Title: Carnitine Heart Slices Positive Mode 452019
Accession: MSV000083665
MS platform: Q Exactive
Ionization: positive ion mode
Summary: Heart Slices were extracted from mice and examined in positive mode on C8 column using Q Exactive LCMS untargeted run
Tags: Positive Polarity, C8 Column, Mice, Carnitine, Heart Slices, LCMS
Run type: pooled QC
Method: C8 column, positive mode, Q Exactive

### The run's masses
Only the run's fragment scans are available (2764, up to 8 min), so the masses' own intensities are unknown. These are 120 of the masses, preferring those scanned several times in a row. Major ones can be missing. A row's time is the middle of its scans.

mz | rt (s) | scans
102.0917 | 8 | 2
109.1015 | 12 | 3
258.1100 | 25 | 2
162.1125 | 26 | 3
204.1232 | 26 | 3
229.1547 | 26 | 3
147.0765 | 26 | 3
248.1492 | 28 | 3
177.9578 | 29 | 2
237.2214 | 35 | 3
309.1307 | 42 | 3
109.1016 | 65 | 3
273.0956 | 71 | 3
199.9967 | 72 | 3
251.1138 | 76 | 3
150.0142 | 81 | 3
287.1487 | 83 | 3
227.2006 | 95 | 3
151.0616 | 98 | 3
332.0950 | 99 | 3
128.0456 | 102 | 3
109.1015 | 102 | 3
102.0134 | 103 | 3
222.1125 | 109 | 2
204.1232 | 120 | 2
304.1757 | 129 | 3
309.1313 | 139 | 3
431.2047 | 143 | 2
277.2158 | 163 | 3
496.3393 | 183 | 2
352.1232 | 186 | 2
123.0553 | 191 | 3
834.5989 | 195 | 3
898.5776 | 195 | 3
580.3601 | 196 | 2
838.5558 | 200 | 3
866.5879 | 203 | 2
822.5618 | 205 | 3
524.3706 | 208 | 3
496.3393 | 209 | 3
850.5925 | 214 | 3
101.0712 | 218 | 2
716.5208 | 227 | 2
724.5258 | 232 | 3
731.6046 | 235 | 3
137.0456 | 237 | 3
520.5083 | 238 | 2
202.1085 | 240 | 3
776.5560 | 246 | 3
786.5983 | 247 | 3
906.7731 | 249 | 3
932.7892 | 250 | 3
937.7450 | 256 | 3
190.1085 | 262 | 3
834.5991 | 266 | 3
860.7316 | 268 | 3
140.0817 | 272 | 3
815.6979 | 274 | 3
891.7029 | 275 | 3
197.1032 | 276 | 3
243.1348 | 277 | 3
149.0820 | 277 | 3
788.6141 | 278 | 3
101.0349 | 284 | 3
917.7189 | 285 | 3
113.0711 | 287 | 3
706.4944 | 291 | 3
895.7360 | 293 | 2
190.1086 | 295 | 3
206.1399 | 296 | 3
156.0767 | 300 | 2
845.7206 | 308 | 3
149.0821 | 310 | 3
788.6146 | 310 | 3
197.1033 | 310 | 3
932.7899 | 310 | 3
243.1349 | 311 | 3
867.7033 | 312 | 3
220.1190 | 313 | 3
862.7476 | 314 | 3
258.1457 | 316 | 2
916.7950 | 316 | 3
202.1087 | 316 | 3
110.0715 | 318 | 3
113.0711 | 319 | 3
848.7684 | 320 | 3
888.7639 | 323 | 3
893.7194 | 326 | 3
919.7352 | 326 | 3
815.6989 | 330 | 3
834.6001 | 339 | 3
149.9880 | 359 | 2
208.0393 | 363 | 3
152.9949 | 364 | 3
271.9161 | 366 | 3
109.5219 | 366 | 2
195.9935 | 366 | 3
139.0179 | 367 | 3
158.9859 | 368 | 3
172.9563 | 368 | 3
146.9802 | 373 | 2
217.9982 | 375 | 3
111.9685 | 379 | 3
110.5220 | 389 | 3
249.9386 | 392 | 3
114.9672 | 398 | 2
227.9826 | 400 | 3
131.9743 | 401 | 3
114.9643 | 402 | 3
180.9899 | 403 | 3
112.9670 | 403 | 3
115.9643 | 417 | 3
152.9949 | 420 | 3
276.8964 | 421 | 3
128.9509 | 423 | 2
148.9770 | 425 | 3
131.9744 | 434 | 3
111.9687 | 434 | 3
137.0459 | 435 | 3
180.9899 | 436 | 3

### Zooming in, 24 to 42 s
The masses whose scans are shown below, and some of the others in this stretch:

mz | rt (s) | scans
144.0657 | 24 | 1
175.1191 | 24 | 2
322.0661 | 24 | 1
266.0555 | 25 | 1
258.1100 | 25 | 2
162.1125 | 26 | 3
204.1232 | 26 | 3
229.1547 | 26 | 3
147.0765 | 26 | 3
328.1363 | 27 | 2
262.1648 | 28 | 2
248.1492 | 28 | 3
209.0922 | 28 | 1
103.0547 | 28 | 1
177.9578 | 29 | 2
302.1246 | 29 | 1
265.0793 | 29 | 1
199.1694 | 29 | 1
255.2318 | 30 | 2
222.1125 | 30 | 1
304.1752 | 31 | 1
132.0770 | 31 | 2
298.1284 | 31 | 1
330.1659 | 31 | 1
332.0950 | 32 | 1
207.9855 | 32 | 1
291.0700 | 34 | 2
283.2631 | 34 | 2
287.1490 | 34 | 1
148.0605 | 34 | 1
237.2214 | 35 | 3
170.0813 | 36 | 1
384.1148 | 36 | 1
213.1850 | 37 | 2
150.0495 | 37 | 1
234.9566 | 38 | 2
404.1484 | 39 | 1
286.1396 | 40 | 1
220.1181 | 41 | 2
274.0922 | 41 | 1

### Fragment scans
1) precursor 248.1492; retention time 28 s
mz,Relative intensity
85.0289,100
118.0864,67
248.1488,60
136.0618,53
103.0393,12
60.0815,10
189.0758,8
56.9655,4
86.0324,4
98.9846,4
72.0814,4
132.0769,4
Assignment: [M+H]+ of CAR 4:0;O, C11H21NO5 (rule-based lipid annotation).
Fragment ions:
- 60.0815 C3H10N+ (loss of C8H12O5)
- 72.0814 C4H10N+ (loss of C7H12O5)
- 85.0289 C4H5O2+ (loss of C7H17NO3)
- 103.0393 C4H7O3+ (loss of C7H15NO2)
- 118.0864 C5H12NO2+ (loss of C6H10O3)
- 136.0618 C4H10NO4+ (loss of C7H12O)
- 189.0758 C8H13O5+ (loss of C3H9N)
- 248.1488 precursor

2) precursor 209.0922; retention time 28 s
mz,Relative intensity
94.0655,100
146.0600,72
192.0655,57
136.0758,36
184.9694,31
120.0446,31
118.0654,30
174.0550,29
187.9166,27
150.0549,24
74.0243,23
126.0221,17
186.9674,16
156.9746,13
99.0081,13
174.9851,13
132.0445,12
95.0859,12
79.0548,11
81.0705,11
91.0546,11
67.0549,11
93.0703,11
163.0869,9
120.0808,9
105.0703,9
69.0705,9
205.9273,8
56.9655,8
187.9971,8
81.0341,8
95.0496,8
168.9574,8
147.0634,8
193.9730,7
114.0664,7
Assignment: C10H12N2O3, [M+H]+: Kynurenine or an isomer (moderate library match). Nc1ccccc1C(=O)CC(N)C(=O)O.
Fragment ions:
- 74.0243 C2H4NO2+ (loss of C8H9NO)
- 91.0546 C7H7+ (loss of C3H6N2O3)
- 94.0655 C6H8N+ (loss of C4H5NO3)
- 99.0081 C4H3O3+ (loss of C6H10N2)
- 118.0654 C8H8N+ (loss of C2H5NO3)
- 120.0446 C7H6NO+ (loss of C3H7NO2)
- 132.0445 C8H6NO+ (loss of C2H7NO2)
- 136.0758 C8H10NO+ (loss of C2H3NO2)
- 146.0600 C9H8NO+ (loss of CH5NO2)
- 150.0549 C8H8NO2+ (loss of C2H5NO)
- 163.0869 C9H11N2O+ (loss of CH2O2)
- 174.0550 C10H8NO2+ (loss of H2O + NH3)
- 192.0655 C10H10NO3+ (loss of NH3)

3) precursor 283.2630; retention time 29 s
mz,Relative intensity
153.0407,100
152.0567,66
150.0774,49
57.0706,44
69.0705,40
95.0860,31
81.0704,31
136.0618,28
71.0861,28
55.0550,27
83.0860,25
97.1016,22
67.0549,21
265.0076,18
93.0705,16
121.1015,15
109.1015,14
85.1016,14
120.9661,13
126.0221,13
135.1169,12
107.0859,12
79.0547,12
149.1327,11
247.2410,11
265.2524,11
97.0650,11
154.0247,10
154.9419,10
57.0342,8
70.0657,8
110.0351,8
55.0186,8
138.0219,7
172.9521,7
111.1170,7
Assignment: The ion is C18H35O2+.
Fragment ions:
- 55.0186 C3H3O+
- 55.0550 C4H7+
- 57.0342 C3H5O+
- 57.0706 C4H9+
- 67.0549 C5H7+
- 69.0705 C5H9+
- 71.0861 C5H11+
- 79.0547 C6H7+
- 81.0704 C6H9+
- 83.0860 C6H11+
- 85.1016 C6H13+ (loss of C12H22O2)
- 93.0705 C7H9+
- 95.0860 C7H11+ (loss of C11H24O2)
- 97.0650 C6H9O+ (loss of C12H26O)
- 97.1016 C7H13+ (loss of C11H22O2)
- 107.0859 C8H11+
- 109.1015 C8H13+ (loss of C10H22O2)
- 111.1170 C8H15+ (loss of C10H20O2)
- 121.1015 C9H13+
- 135.1169 C10H15+
- 149.1327 C11H17+
- 265.2524 C18H33O+ (loss of H2O)

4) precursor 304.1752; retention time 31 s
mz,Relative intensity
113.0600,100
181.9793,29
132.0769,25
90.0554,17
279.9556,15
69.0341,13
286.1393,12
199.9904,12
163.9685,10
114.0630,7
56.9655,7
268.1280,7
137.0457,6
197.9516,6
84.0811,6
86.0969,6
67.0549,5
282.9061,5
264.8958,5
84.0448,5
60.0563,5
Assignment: Tentatively C=C(C)C(=O)OCCOCCOCCOC(=O)C(=C)C (C14H22O6, [M+NH4]+).
Fragment ions:
- 67.0549 C5H7+
- 69.0341 C4H5O+
- 113.0600 C6H9O2+ (loss of C8H17NO4)
- 137.0457 C4H9O5+ (loss of C10H17NO)
Ranked candidates for C14H22O6 [M+NH4]+:
- C=C(C)C(=O)OCCOCCOCCOC(=O)C(=C)C: 0.54
- not listed: 0.46

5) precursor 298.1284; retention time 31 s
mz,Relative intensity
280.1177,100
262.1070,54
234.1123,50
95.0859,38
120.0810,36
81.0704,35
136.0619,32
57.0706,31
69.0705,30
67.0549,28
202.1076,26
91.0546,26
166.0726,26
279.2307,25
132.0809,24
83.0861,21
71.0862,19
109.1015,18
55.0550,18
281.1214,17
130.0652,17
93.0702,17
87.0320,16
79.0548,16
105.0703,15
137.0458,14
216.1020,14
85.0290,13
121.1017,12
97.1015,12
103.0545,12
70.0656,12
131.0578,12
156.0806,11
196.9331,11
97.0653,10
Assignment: Ion formula probably C14H20NO6+.
Fragment ions:
- 55.0550 C4H7+
- 57.0706 C4H9+
- 67.0549 C5H7+
- 69.0705 C5H9+
- 70.0656 C4H8N+
- 71.0862 C5H11+
- 79.0548 C6H7+
- 81.0704 C6H9+
- 83.0861 C6H11+
- 85.0290 C4H5O2+
- 91.0546 C7H7+
- 93.0702 C7H9+
- 95.0859 C7H11+
- 97.0653 C6H9O+
- 97.1015 C7H13+
- 103.0545 C8H7+ (loss of C6H13NO6)
- 105.0703 C8H9+ (loss of C6H11NO6)
- 109.1015 C8H13+ (loss of C6H7NO6)
- 120.0810 C8H10N+ (loss of C6H10O6)
- 121.1017 C9H13+ (loss of C5H7NO6)
- 130.0652 C9H8N+ (loss of C5H12O6)
- 132.0809 C9H10N+ (loss of C5H10O6)
- 137.0458 C4H9O5+ (loss of C10H11NO)
- 156.0806 C11H10N+
- 202.1076 C9H16NO4+ (loss of C5H4O2)
- 216.1020 C13H14NO2+
- 234.1123 C13H16NO3+ (loss of CH2O2 + H2O)
- 262.1070 C14H16NO4+ (loss of 2 H2O)
- 280.1177 C14H18NO5+ (loss of H2O)

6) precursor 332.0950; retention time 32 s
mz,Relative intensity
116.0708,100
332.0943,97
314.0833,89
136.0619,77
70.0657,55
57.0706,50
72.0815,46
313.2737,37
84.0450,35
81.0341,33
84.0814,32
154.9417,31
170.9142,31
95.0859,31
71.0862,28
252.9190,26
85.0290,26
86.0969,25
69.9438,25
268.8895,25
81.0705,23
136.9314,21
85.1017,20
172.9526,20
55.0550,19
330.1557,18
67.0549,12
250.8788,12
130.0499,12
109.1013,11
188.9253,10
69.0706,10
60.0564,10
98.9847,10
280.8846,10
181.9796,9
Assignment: Tentatively N-acetylneuraminate, CC(=O)NC1C(O)CC(O)(C(=O)O)OC1C(O)C(O)CO or a related isomer (C11H19NO9, [M+Na]+). This scan alone may not settle the call.
Fragment ions:
- 55.0550 C4H7+
- 57.0706 C4H9+
- 67.0549 C5H7+
- 69.0706 C5H9+
- 70.0657 C4H8N+
- 71.0862 C5H11+
- 72.0815 C4H10N+
- 81.0341 C5H5O+
- 81.0705 C6H9+
- 84.0450 C4H6NO+
- 84.0814 C5H10N+
- 85.0290 C4H5O2+
- 85.1017 C6H13+
- 86.0969 C5H12N+
- 95.0859 C7H11+
- 109.1013 C8H13+
- 116.0708 C5H10NO2+
- 130.0499 C5H8NO3+
- 332.0943 precursor
Ranked candidates for C11H19NO9 [M+Na]+:
- N-acetylneuraminate, CC(=O)NC1C(O)CC(O)(C(=O)O)OC1C(O)C(O)CO: 0.13
- Aceneuramic acid, CC(=O)NC(C(O)CC(=O)C(=O)O)C(O)C(O)C(O)CO: 0.03
- not listed: 0.84

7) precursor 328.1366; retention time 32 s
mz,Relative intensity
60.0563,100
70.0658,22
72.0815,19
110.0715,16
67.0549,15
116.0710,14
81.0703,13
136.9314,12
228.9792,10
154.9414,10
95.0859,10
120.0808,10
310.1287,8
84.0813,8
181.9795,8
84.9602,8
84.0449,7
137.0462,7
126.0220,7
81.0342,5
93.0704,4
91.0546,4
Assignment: By mass alone: 137.0462 C5H5N4O+, 120.0808 C8H10N+, 116.0710 C5H10NO2+, 110.0715 C5H8N3+, 95.0859 C7H11+, 84.0813 C5H10N+, 84.0449 C4H6NO+, 81.0703 C6H9+, 72.0815 C4H10N+, 70.0658 C4H8N+, 67.0549 C5H7+. Often a marker: 110.0715 (histidine immonium), 70.0658 (proline immonium); isomers are possible.

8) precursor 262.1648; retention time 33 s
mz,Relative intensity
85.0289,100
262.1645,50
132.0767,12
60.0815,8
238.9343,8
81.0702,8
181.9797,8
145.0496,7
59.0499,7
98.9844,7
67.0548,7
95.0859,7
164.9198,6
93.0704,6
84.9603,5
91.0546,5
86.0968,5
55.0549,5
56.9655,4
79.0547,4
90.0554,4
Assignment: Fragments are those of a acylcarnitine. Mass fits CAR 5:0;O, C12H23NO5, as [M+H]+.
Fragment ions:
- 55.0549 C4H7+
- 59.0499 C3H7O+
- 60.0815 C3H10N+
- 67.0548 C5H7+ (loss of C7H17NO5)
- 79.0547 C6H7+
- 81.0702 C6H9+ (loss of C6H15NO5)
- 85.0289 C4H5O2+ (loss of C8H19NO3)
- 86.0968 C5H12N+ (loss of C7H12O5)
- 90.0554 C3H8NO2+ (loss of C9H16O3)
- 91.0546 C7H7+
- 93.0704 C7H9+
- 95.0859 C7H11+ (loss of C5H13NO5)
- 145.0496 C6H9O4+ (loss of C6H15NO)
- 262.1645 precursor

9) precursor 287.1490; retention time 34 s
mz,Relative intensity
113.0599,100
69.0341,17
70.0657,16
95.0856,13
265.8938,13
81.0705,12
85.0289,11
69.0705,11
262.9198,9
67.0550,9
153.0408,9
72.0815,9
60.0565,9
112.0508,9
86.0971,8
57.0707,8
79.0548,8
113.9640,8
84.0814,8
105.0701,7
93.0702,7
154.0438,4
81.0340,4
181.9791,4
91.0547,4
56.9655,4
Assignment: Appears at about the same time as scan 4, and the two masses fit one molecule, C14H22O6, as [M+NH4]+ there and [M+H]+ here. Going by this scan only: By mass alone: 113.0599 C6H9O2+, 112.0508 C4H6N3O+, 105.0701 C8H9+, 95.0856 C7H11+, 93.0702 C7H9+, 86.0971 C5H12N+, 85.0289 C4H5O2+, 84.0814 C5H10N+, 81.0705 C6H9+, 79.0548 C6H7+, 72.0815 C4H10N+, 70.0657 C4H8N+, 69.0705 C5H9+, 69.0341 C4H5O+, 67.0550 C5H7+, 57.0707 C4H9+. Often a marker: 70.0657 (proline immonium); isomers are possible.

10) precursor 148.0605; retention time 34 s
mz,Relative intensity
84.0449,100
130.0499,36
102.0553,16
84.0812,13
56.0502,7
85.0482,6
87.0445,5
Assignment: Best structure, with high confidence: glutamic acid, NC(CCC(=O)O)C(=O)O (C5H9NO4, [M+H]+).
Fragment ions:
- 56.0502 C3H6N+ (loss of C2H4O4)
- 84.0449 C4H6NO+ (loss of CH2O2 + H2O)
- 87.0445 C4H7O2+ (loss of CH3NO2)
- 102.0553 C4H8NO2+ (loss of CH2O2)
- 130.0499 C5H8NO3+ (loss of H2O)
Ranked candidates for C5H9NO4 [M+H]+:
- glutamic acid, NC(CCC(=O)O)C(=O)O: 0.91
- not listed: 0.09

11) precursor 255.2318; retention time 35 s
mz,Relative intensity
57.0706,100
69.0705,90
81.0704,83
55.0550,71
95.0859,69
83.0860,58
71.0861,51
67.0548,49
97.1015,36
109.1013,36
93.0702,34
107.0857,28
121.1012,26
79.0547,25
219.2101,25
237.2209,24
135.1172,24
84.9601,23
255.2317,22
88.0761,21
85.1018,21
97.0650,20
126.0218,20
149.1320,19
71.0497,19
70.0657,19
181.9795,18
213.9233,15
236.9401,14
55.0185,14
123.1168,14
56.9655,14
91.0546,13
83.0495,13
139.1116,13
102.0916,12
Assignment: Formula only (level 4): ion C16H31O2+; adduct uncertain.
Fragment ions:
- 55.0185 C3H3O+
- 55.0550 C4H7+
- 57.0706 C4H9+ (loss of C12H22O2)
- 67.0548 C5H7+ (loss of C11H24O2)
- 69.0705 C5H9+ (loss of C11H22O2)
- 71.0497 C4H7O+ (loss of C12H24O)
- 71.0861 C5H11+ (loss of C11H20O2)
- 79.0547 C6H7+
- 81.0704 C6H9+ (loss of C10H22O2)
- 83.0495 C5H7O+ (loss of C11H24O)
- 83.0860 C6H11+ (loss of C10H20O2)
- 85.1018 C6H13+ (loss of C10H18O2)
- 91.0546 C7H7+
- 93.0702 C7H9+
- 95.0859 C7H11+ (loss of C9H20O2)
- 97.0650 C6H9O+ (loss of C10H22O)
- 97.1015 C7H13+ (loss of C9H18O2)
- 107.0857 C8H11+
- 109.1013 C8H13+ (loss of C8H18O2)
- 121.1012 C9H13+
- 123.1168 C9H15+ (loss of C7H16O2)
- 135.1172 C10H15+
- 139.1116 C9H15O+ (loss of C7H16O)
- 237.2209 C16H29O+ (loss of H2O)
- 255.2317 precursor

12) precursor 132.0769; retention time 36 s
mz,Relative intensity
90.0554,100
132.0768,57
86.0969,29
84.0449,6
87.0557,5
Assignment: Likely Creatine, CN(CC(=O)O)C(=N)N (C4H9N3O2, [M+H]+).
Fragment ions:
- 87.0557 C3H7N2O+ (loss of CH3NO)
- 90.0554 C3H8NO2+ (loss of CH2N2)
- 132.0768 precursor
Ranked candidates for C4H9N3O2 [M+H]+:
- Creatine, CN(CC(=O)O)C(=N)N: 0.88
- not listed: 0.12

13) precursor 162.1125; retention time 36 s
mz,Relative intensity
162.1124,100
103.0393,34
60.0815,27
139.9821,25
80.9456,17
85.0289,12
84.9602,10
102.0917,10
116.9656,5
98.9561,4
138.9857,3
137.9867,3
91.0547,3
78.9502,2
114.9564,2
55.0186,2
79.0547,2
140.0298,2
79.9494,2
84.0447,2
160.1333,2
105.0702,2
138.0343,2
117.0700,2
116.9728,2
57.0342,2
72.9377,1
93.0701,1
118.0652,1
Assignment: The ion is C7H16NO3+.
Fragment ions:
- 55.0186 C3H3O+
- 57.0342 C3H5O+ (loss of C4H11NO2)
- 60.0815 C3H10N+ (loss of C4H6O3)
- 79.0547 C6H7+
- 84.0447 C4H6NO+
- 85.0289 C4H5O2+
- 91.0547 C7H7+
- 102.0917 C5H12NO+ (loss of C2H4O2)
- 103.0393 C4H7O3+ (loss of C3H9N)
- 162.1124 precursor

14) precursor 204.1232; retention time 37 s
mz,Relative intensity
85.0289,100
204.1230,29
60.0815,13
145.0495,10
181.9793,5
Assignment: Tentative: Acetylcarnitine (C9H18NO4, [M]+), C(C(=O)O)C(C[N+](C)(C)C)OC(C)=O, or a close isomer. Shorthand CAR 2:0.
Fragment ions:
- 60.0815 C3H10N+ (loss of C6H8O4)
- 85.0289 C4H5O2+ (loss of C5H13NO2)
- 145.0495 C6H9O4+ (loss of C3H9N)
- 204.1230 precursor

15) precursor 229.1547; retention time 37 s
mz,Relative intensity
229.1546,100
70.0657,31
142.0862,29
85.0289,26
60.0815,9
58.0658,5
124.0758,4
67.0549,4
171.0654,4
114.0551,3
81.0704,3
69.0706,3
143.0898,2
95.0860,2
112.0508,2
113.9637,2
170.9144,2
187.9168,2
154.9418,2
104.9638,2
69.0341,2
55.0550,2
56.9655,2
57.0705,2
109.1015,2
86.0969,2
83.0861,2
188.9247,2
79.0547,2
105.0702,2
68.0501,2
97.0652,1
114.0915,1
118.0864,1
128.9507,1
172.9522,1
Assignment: The ion is C11H21N2O3+.
Fragment ions:
- 55.0550 C4H7+ (loss of C7H14N2O3)
- 57.0705 C4H9+ (loss of C7H12N2O3)
- 58.0658 C3H8N+ (loss of C8H13NO3)
- 60.0815 C3H10N+ (loss of C8H11NO3)
- 67.0549 C5H7+ (loss of C6H14N2O3)
- 68.0501 C4H6N+ (loss of C7H15NO3)
- 69.0341 C4H5O+ (loss of C7H16N2O2)
- 69.0706 C5H9+ (loss of C6H12N2O3)
- 70.0657 C4H8N+ (loss of C7H13NO3)
- 79.0547 C6H7+ (loss of C5H14N2O3)
- 81.0704 C6H9+ (loss of C5H12N2O3)
- 83.0861 C6H11+ (loss of C5H10N2O3)
- 85.0289 C4H5O2+ (loss of C7H16N2O)
- 86.0969 C5H12N+ (loss of C6H9NO3)
- 95.0860 C7H11+ (loss of C4H10N2O3)
- 97.0652 C6H9O+ (loss of C5H12N2O2)
- 105.0702 C8H9+
- 109.1015 C8H13+ (loss of C3H8N2O3)
- 114.0551 C5H8NO2+ (loss of C6H13NO)
- 114.0915 C6H12NO+ (loss of C5H9NO2)
- 118.0864 C5H12NO2+ (loss of C6H9NO)
- 124.0758 C7H10NO+ (loss of C4H11NO2)
- 142.0862 C7H12NO2+ (loss of C4H9NO)
- 229.1546 precursor

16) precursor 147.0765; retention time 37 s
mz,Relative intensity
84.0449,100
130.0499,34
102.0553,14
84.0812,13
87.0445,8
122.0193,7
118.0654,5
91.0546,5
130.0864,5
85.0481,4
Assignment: Best structure, with high confidence: Glutamine, NC(=O)CCC(N)C(=O)O (C5H10N2O3, [M+H]+).
Fragment ions:
- 84.0449 C4H6NO+ (loss of CH5NO2)
- 87.0445 C4H7O2+ (loss of CH4N2O)
- 102.0553 C4H8NO2+ (loss of CH3NO)
- 130.0499 C5H8NO3+ (loss of NH3)
Ranked candidates for C5H10N2O3 [M+H]+:
- Glutamine, NC(=O)CCC(N)C(=O)O: 0.91
- not listed: 0.09

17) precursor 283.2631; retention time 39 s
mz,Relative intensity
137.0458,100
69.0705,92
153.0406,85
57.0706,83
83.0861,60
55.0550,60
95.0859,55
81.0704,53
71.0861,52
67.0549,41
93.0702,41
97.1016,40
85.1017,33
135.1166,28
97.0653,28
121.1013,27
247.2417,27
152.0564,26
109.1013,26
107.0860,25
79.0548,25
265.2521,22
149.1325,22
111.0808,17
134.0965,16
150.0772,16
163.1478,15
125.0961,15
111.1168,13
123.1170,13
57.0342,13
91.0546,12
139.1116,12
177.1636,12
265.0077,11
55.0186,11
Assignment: The ion is C18H35O2+.
Fragment ions:
- 55.0186 C3H3O+
- 55.0550 C4H7+
- 57.0342 C3H5O+
- 57.0706 C4H9+
- 67.0549 C5H7+
- 69.0705 C5H9+
- 71.0861 C5H11+
- 79.0548 C6H7+
- 81.0704 C6H9+
- 83.0861 C6H11+
- 85.1017 C6H13+ (loss of C12H22O2)
- 91.0546 C7H7+
- 93.0702 C7H9+
- 95.0859 C7H11+ (loss of C11H24O2)
- 97.0653 C6H9O+ (loss of C12H26O)
- 97.1016 C7H13+ (loss of C11H22O2)
- 107.0860 C8H11+
- 109.1013 C8H13+ (loss of C10H22O2)
- 111.0808 C7H11O+ (loss of C11H24O)
- 111.1168 C8H15+ (loss of C10H20O2)
- 121.1013 C9H13+
- 123.1170 C9H15+ (loss of C9H20O2)
- 125.0961 C8H13O+ (loss of C10H22O)
- 135.1166 C10H15+
- 139.1116 C9H15O+ (loss of C9H20O)
- 149.1325 C11H17+
- 247.2417 C18H31+ (loss of 2 H2O)
- 265.2521 C18H33O+ (loss of H2O)

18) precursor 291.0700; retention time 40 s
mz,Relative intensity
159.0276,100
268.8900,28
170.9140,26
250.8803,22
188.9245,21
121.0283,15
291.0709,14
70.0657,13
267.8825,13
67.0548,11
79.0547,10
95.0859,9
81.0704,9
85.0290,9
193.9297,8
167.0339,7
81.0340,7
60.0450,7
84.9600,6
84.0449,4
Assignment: Tentatively Inosine, O=c1nc[nH]c2c1ncn2C1OC(CO)C(O)C1O (C10H12N4O5, [M+Na]+).
Fragment ions:
- 60.0450 C2H6NO+
- 67.0548 C5H7+
- 70.0657 C4H8N+
- 79.0547 C6H7+
- 81.0340 C5H5O+
- 81.0704 C6H9+
- 84.0449 C4H6NO+
- 85.0290 C4H5O2+
- 95.0859 C7H11+ (loss of C3HN4NaO5)
- 121.0283 C7H5O2+ (loss of C3H7N4NaO3)
- 159.0276 C5H4N4NaO+ (loss of C5H8O4)
- 291.0709 precursor
Ranked candidates for C10H12N4O5 [M+Na]+:
- Inosine, O=c1nc[nH]c2c1ncn2C1OC(CO)C(O)C1O: 0.57
- 2-(hydroxymethyl)-5-(2-hydroxypurin-9-yl)oxolane-3,4-diol, O=c1nc2c(c[nH]1)ncn2C1OC(CO)C(O)C1O: 0.03
- not listed: 0.40

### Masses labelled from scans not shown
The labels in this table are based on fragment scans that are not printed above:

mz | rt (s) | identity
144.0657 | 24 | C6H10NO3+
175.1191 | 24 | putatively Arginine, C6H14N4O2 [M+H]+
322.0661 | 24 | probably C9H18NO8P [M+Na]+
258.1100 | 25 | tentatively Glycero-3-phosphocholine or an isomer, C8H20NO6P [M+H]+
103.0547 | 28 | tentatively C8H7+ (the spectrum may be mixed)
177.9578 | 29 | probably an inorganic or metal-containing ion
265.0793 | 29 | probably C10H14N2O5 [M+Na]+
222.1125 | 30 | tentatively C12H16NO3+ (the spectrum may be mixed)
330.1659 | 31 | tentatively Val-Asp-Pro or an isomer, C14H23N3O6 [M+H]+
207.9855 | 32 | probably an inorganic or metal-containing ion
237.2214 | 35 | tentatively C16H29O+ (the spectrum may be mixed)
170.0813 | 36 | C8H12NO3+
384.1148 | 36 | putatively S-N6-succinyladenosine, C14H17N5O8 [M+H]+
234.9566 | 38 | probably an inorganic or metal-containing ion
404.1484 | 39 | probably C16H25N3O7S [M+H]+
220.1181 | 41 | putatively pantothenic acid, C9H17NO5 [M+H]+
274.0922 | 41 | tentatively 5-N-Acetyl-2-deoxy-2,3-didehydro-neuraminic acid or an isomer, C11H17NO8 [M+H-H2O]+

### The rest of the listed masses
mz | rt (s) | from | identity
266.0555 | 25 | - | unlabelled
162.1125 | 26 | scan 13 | C7H16NO3+
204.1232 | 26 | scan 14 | tentatively Acetylcarnitine or an isomer, C9H18NO4 [M]+
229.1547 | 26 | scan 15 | C11H21N2O3+
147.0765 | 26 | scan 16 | Glutamine, C5H10N2O3 [M+H]+
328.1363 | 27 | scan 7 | unlabelled
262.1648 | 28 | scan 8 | CAR 5:0;O, C12H23NO5 [M+H]+
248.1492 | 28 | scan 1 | CAR 4:0;O, C11H21NO5 [M+H]+
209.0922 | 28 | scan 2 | tentatively Kynurenine or an isomer, C10H12N2O3 [M+H]+
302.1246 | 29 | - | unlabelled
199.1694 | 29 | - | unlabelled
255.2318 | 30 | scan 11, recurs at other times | C16H31O2+ (perhaps background, or a peak's tail)
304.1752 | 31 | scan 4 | tentatively C=C(C)C(=O)OCCOCCOCCOC(=O)C(=C)C, C14H22O6 [M+NH4]+, usually a lab contaminant
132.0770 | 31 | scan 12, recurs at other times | likely Creatine, C4H9N3O2 [M+H]+ (perhaps background, or a peak's tail)
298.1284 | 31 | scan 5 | tentatively C14H20NO6+
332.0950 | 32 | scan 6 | tentatively N-acetylneuraminate or an isomer, C11H19NO9 [M+Na]+
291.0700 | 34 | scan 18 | tentatively Inosine, C10H12N4O5 [M+Na]+
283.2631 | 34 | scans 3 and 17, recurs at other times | C18H35O2+ (perhaps background, or a peak's tail)
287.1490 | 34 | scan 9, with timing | probably [M+H]+ of the molecule that gives 304.1752 (tentatively C=C(C)C(=O)OCCOCCOCCOC(=O)C(=C)C), usually a lab contaminant
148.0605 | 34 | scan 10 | glutamic acid, C5H9NO4 [M+H]+
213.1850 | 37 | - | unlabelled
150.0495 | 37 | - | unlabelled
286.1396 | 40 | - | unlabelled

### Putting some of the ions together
- At 31 s, 2 masses probably come from one molecule, tentatively C=C(C)C(=O)OCCOCCOCCOC(=O)C(=C)C (C14H22O6), usually a lab contaminant: 304.1752 [M+NH4]+ and 287.1490 [M+H]+.